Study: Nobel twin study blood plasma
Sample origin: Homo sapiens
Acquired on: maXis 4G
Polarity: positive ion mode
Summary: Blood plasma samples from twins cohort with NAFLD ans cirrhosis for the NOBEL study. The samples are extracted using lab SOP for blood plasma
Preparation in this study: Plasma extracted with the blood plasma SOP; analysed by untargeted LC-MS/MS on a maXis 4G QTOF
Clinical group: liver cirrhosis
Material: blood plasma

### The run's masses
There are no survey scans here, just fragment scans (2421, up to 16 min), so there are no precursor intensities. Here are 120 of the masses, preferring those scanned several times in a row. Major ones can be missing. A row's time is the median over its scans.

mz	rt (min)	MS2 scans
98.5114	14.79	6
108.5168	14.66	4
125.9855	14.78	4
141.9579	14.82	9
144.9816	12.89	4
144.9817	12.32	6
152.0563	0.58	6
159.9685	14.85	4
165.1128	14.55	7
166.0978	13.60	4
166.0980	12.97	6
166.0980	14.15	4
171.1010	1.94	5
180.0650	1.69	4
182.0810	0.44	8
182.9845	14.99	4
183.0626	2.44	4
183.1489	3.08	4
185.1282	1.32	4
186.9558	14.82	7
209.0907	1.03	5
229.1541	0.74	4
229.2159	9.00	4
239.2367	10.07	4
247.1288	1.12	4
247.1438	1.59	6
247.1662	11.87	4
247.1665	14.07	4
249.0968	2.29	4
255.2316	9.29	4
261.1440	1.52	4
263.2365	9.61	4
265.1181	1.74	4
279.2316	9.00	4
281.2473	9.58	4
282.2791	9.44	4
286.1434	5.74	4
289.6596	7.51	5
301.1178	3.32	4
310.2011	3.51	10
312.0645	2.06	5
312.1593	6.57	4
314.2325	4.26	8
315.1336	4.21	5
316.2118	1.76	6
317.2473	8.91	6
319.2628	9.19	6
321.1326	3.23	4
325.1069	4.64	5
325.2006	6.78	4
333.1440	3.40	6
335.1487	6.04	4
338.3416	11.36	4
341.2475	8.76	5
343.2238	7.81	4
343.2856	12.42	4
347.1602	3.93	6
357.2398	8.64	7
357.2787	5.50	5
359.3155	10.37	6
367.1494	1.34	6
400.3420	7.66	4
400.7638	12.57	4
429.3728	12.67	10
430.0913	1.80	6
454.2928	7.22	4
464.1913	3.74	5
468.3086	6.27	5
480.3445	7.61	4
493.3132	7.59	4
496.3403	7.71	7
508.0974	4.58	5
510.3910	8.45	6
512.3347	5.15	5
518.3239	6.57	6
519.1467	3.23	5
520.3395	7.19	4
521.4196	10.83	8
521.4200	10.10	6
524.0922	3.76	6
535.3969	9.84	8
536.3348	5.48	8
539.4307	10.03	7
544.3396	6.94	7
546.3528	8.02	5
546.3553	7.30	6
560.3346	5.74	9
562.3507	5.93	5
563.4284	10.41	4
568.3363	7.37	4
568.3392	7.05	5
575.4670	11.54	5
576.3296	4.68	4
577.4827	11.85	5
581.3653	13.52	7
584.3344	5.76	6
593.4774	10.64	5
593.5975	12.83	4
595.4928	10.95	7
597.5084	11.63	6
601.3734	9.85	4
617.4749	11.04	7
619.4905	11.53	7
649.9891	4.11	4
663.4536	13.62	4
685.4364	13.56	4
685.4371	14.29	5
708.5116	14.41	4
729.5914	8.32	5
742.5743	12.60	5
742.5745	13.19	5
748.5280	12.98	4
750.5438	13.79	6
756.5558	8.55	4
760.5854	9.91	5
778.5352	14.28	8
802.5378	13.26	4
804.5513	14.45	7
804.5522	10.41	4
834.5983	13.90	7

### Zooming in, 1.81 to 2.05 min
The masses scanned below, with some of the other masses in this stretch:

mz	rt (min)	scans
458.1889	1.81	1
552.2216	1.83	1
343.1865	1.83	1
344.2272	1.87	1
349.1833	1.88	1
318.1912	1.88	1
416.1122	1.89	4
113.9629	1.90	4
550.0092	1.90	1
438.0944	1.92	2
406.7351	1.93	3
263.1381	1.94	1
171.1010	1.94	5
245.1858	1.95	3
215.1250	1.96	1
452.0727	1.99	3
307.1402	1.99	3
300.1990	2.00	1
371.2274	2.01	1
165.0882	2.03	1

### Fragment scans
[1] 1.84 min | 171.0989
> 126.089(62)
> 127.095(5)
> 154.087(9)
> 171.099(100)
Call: Ion formula C7H16NaO3+; adduct and structure open. Another ion of the same compound would help confirm this.

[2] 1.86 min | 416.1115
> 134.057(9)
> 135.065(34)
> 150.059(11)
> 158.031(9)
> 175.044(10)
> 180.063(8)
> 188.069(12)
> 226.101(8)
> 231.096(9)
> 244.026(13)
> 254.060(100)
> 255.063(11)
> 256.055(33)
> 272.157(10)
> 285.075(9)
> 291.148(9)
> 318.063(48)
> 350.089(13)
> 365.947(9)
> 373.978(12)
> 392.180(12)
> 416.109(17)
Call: Ion formula probably C16H22N3O8S+.
Candidates for C16H21N3O8S [M+H]+, with the chance of each:
Cc1cc(NS(=O)(=O)c2ccc(NC3OC(CO)C(O)C(O)C3O)cc2)no1 (0.48)
something else (0.52)

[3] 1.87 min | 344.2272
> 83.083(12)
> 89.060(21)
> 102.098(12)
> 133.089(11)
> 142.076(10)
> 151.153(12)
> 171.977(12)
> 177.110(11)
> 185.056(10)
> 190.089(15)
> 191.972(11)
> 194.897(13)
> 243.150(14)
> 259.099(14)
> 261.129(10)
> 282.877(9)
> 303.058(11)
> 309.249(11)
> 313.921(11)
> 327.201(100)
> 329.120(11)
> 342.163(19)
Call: [M+NH4]+ of C14H30O8; best candidate, uncertain: heptaethylene glycol, OCCOCCOCCOCCOCCOCCOCCO. Some main peaks are unassigned, so the spectrum may be mixed.

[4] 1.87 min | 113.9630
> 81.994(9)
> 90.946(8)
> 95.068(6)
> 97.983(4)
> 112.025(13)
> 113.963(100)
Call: Likely inorganic or metal-containing ion. This scan alone may not settle the call.

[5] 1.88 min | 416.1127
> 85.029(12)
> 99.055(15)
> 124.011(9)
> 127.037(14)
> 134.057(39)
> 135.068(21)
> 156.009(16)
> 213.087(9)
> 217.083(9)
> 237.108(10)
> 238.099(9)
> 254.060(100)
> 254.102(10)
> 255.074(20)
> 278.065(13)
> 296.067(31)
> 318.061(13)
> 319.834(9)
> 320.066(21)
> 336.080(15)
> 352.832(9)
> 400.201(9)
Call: Fragment formulas: 254.102 C12H16NO5+, 254.060 C6H12N3O8+, 238.099 C11H16N3OS+, 237.108 C8H17N2O6+, 99.055 C4H7N2O+, 85.029 C4H5O2+. [M+H]+ of C16H21N3O8S, probably Cc1cc(NS(=O)(=O)c2ccc(NC3OC(CO)C(O)C(O)C3O)cc2)no1.
Candidates for C16H21N3O8S [M+H]+, with the chance of each:
Cc1cc(NS(=O)(=O)c2ccc(NC3OC(CO)C(O)C(O)C3O)cc2)no1 (0.71)
something else (0.29)

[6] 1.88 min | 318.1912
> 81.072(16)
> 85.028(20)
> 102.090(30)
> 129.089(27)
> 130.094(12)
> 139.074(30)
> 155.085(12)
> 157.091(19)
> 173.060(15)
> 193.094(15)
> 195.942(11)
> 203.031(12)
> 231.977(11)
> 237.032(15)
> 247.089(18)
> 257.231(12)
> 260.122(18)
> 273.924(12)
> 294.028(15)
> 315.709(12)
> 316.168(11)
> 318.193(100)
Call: Small ions: 85.028 C4H5O2+.

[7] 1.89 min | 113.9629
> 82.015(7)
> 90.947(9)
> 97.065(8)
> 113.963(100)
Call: Reads as iron adduct ion (FeC2H4NO+). This scan alone may not settle the call.

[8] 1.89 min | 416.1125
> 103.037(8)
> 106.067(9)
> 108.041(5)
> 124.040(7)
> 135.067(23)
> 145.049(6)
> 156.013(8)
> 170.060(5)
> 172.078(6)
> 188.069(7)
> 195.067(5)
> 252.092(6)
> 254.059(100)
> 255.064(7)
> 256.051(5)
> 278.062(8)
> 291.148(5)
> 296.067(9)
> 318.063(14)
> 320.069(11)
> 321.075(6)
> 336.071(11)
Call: [M+H]+ of C16H21N3O8S; best candidate, uncertain: Cc1cc(NS(=O)(=O)c2ccc(NC3OC(CO)C(O)C(O)C3O)cc2)no1.
Candidates for C16H21N3O8S [M+H]+, with the chance of each:
Cc1cc(NS(=O)(=O)c2ccc(NC3OC(CO)C(O)C(O)C3O)cc2)no1 (0.65)
something else (0.35)

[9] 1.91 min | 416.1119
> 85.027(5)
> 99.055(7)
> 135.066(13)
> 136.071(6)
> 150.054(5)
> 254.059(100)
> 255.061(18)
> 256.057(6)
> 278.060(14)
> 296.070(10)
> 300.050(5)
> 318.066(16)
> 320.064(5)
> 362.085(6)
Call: [M+H]+ of C16H21N3O8S; best candidate, uncertain: Cc1cc(NS(=O)(=O)c2ccc(NC3OC(CO)C(O)C(O)C3O)cc2)no1. Class: Benzene and substituted derivatives.
Candidates for C16H21N3O8S [M+H]+, with the chance of each:
Cc1cc(NS(=O)(=O)c2ccc(NC3OC(CO)C(O)C(O)C3O)cc2)no1 (0.66)
something else (0.34)

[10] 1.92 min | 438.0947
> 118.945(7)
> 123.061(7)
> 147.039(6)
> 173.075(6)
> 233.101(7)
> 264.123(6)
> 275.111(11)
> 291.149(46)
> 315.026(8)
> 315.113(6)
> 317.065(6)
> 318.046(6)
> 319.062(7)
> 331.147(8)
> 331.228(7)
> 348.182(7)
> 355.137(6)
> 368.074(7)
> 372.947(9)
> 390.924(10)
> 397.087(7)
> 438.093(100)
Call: Appears at about the same time as scan 5, and the two masses fit one molecule, C16H21N3O8S, as [M+H]+ there and [M+Na]+ here. The ion is then C16H21N3NaO8S+.

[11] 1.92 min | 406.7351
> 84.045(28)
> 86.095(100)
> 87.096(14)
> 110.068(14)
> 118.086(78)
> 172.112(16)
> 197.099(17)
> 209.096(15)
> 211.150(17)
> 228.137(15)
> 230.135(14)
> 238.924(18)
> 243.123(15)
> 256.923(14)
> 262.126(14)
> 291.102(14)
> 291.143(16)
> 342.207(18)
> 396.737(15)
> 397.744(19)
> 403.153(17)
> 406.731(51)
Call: Small ions: 172.112 C12H14N+, 118.086 C5H12NO2+, 86.095 C5H12N+, 84.045 C4H6NO+. Commonly read as 86.095 (leucine or isoleucine immonium), 84.045 (glutamate or glutamine fragment), though other structures fit.

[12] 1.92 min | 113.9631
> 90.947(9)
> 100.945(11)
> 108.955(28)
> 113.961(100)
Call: Reads as iron adduct ion (FeC2H4NO+).

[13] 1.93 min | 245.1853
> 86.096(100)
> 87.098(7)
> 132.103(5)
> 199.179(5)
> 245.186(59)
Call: Losses: CH2O2 (formic acid (or H2O + CO)) to 199.179. Diagnostic: 86.096 leucine/isoleucine immonium. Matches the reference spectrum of Leucylleucine. Formula C12H24N2O3, ion [M+H]+, structure CC(C)CC(N)C(=O)NC(CC(C)C)C(=O)O. Could also be H-Leu-Ile-OH (CCC(C)C(NC(=O)C(N)CC(C)C)C(=O)O).

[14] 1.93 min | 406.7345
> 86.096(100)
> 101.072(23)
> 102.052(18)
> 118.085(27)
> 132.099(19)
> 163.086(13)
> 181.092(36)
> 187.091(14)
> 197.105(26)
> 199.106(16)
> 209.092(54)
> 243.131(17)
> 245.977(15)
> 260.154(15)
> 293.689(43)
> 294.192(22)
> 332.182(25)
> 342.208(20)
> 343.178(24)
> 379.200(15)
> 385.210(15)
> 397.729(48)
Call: Small ions: 86.096 C5H12N+. Commonly read as 86.096 (leucine or isoleucine immonium), though other structures fit.

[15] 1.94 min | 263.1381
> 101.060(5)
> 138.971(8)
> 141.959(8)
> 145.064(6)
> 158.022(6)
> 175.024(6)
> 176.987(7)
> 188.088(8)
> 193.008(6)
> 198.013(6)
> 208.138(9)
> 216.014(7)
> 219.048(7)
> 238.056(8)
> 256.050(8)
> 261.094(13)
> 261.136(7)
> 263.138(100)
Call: Ion formula probably C14H19N2O3+. This scan alone may not settle the call.

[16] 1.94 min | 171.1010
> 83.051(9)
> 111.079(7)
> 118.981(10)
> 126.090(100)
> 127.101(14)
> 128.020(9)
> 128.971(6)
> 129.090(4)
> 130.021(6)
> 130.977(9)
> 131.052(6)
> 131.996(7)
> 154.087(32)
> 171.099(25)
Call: Ion formula probably C9H15O3+. Some main peaks are unassigned, so the spectrum may be mixed.

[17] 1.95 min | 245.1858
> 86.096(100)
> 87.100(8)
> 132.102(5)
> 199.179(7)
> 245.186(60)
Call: Peaks explained: 199.179 C11H23N2O+, 86.096 C5H12N+. Level 2: Leucylleucine | C12H24N2O3 | [M+H]+ | CC(C)CC(N)C(=O)NC(CC(C)C)C(=O)O Alternative with the same formula: H-Leu-Ile-OH (CCC(C)C(NC(=O)C(N)CC(C)C)C(=O)O).

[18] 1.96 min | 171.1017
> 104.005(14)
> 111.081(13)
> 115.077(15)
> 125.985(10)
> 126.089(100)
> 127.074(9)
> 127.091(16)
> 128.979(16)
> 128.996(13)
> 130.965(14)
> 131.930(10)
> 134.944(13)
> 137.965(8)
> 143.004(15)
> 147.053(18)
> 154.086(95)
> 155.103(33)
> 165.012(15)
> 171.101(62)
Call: Mass differences fit C2H4O2 to 111.081.

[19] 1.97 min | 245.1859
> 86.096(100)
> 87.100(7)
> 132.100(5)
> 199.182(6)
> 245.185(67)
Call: Ion C12H25N2O3+, likely [M+H]+ of C12H24N2O3; structure open. Class: Carboxylic acids and derivatives. This scan alone may not settle the call.
Candidates for C12H24N2O3 [M+H]+, with the chance of each:
Leucylleucine, CC(C)CC(N)C(=O)NC(CC(C)C)C(=O)O (0.20)
H-Leu-Ile-OH, CCC(C)C(NC(=O)C(N)CC(C)C)C(=O)O (0.06)
H-Ile-Leu-OH, CCC(C)C(N)C(=O)NC(CC(C)C)C(=O)O (0.04)
something else (0.70)

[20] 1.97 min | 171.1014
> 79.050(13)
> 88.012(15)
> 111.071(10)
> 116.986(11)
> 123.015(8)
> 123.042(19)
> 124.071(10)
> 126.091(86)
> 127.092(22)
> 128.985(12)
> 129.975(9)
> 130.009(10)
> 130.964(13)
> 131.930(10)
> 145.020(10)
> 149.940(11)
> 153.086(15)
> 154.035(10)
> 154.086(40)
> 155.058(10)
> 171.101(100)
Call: Small ions: 126.091 C7H12NO+.

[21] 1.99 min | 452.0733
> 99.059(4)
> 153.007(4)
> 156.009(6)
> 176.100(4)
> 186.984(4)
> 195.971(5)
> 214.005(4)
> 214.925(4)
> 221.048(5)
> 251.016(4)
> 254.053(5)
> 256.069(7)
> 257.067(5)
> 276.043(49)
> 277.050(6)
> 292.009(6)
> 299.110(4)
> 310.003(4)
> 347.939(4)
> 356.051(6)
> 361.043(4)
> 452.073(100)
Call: [M+Na]+ of C16H19N3O9S; best candidate, uncertain: Cc1cc(N(C2OC(C(=O)O)C(O)C(O)C2O)S(=O)(=O)c2ccc(N)cc2)no1. Another ion of the same compound would help confirm this.

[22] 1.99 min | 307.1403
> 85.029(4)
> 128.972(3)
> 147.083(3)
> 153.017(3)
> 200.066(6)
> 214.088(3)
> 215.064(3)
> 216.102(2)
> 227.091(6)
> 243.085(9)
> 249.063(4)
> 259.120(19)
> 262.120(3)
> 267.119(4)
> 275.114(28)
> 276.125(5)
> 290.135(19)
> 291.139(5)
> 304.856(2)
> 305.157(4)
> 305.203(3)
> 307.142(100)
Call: Mass differences fit CH4O to 275.114. Small ions: 85.029 C4H5O2+.

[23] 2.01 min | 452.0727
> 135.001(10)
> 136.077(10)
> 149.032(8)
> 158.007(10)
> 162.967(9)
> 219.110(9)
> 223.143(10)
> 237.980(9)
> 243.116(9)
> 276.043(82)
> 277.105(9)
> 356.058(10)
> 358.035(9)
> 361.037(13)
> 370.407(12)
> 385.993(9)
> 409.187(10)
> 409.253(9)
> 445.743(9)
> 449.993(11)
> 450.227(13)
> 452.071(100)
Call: [M+Na]+ of C16H19N3O9S; best candidate, uncertain: Cc1cc(N(C2OC(C(=O)O)C(O)C(O)C2O)S(=O)(=O)c2ccc(N)cc2)no1. Another ion of the same compound would help confirm this.

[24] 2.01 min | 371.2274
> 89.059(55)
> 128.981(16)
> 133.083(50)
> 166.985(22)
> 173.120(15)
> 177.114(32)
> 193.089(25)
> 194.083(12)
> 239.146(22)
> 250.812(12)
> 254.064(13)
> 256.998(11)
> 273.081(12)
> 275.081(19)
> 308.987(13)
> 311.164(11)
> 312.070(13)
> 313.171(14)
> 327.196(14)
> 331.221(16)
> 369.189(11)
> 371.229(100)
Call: No annotation.

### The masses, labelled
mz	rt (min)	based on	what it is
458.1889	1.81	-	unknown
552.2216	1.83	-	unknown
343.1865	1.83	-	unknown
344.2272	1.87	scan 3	tentatively heptaethylene glycol, C14H30O8 [M+NH4]+ (the spectrum may be mixed), usually a lab contaminant
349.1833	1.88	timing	probably [M+Na]+ of the molecule that gives 344.2272 (tentatively heptaethylene glycol), usually a lab contaminant
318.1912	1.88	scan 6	unknown
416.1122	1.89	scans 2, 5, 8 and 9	likely Cc1cc(NS(=O)(=O)c2ccc(NC3OC(CO)C(O)C(O)C3O)cc2)no1, C16H21N3O8S [M+H]+
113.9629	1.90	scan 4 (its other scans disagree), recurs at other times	probably an inorganic or metal-containing ion (perhaps background, or a peak's tail)
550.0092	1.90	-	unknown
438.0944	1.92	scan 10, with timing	probably [M+Na]+ of the molecule that gives 416.1122 (C16H21N3O8S)
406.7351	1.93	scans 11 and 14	unknown
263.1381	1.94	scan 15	tentatively C14H19N2O3+
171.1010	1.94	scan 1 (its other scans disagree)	probably C7H16NaO3+
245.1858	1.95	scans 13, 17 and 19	putatively Leucylleucine or an isomer, C12H24N2O3 [M+H]+
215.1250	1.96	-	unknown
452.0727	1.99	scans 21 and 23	tentatively Cc1cc(N(C2OC(C(=O)O)C(O)C(O)C2O)S(=O)(=O)c2ccc(N)cc2)no1, C16H19N3O9S [M+Na]+
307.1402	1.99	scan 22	unknown
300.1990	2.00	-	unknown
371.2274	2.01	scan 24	unknown
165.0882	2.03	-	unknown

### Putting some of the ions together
- At 1.87 min, 2 masses probably come from one molecule, tentatively heptaethylene glycol (C14H30O8), usually a lab contaminant: 344.2272 [M+NH4]+ and 349.1833 [M+Na]+.
- At 1.89 min, 2 masses probably come from one molecule, likely Cc1cc(NS(=O)(=O)c2ccc(NC3OC(CO)C(O)C(O)C3O)cc2)no1 (C16H21N3O8S): 416.1122 [M+H]+ and 438.0944 [M+Na]+.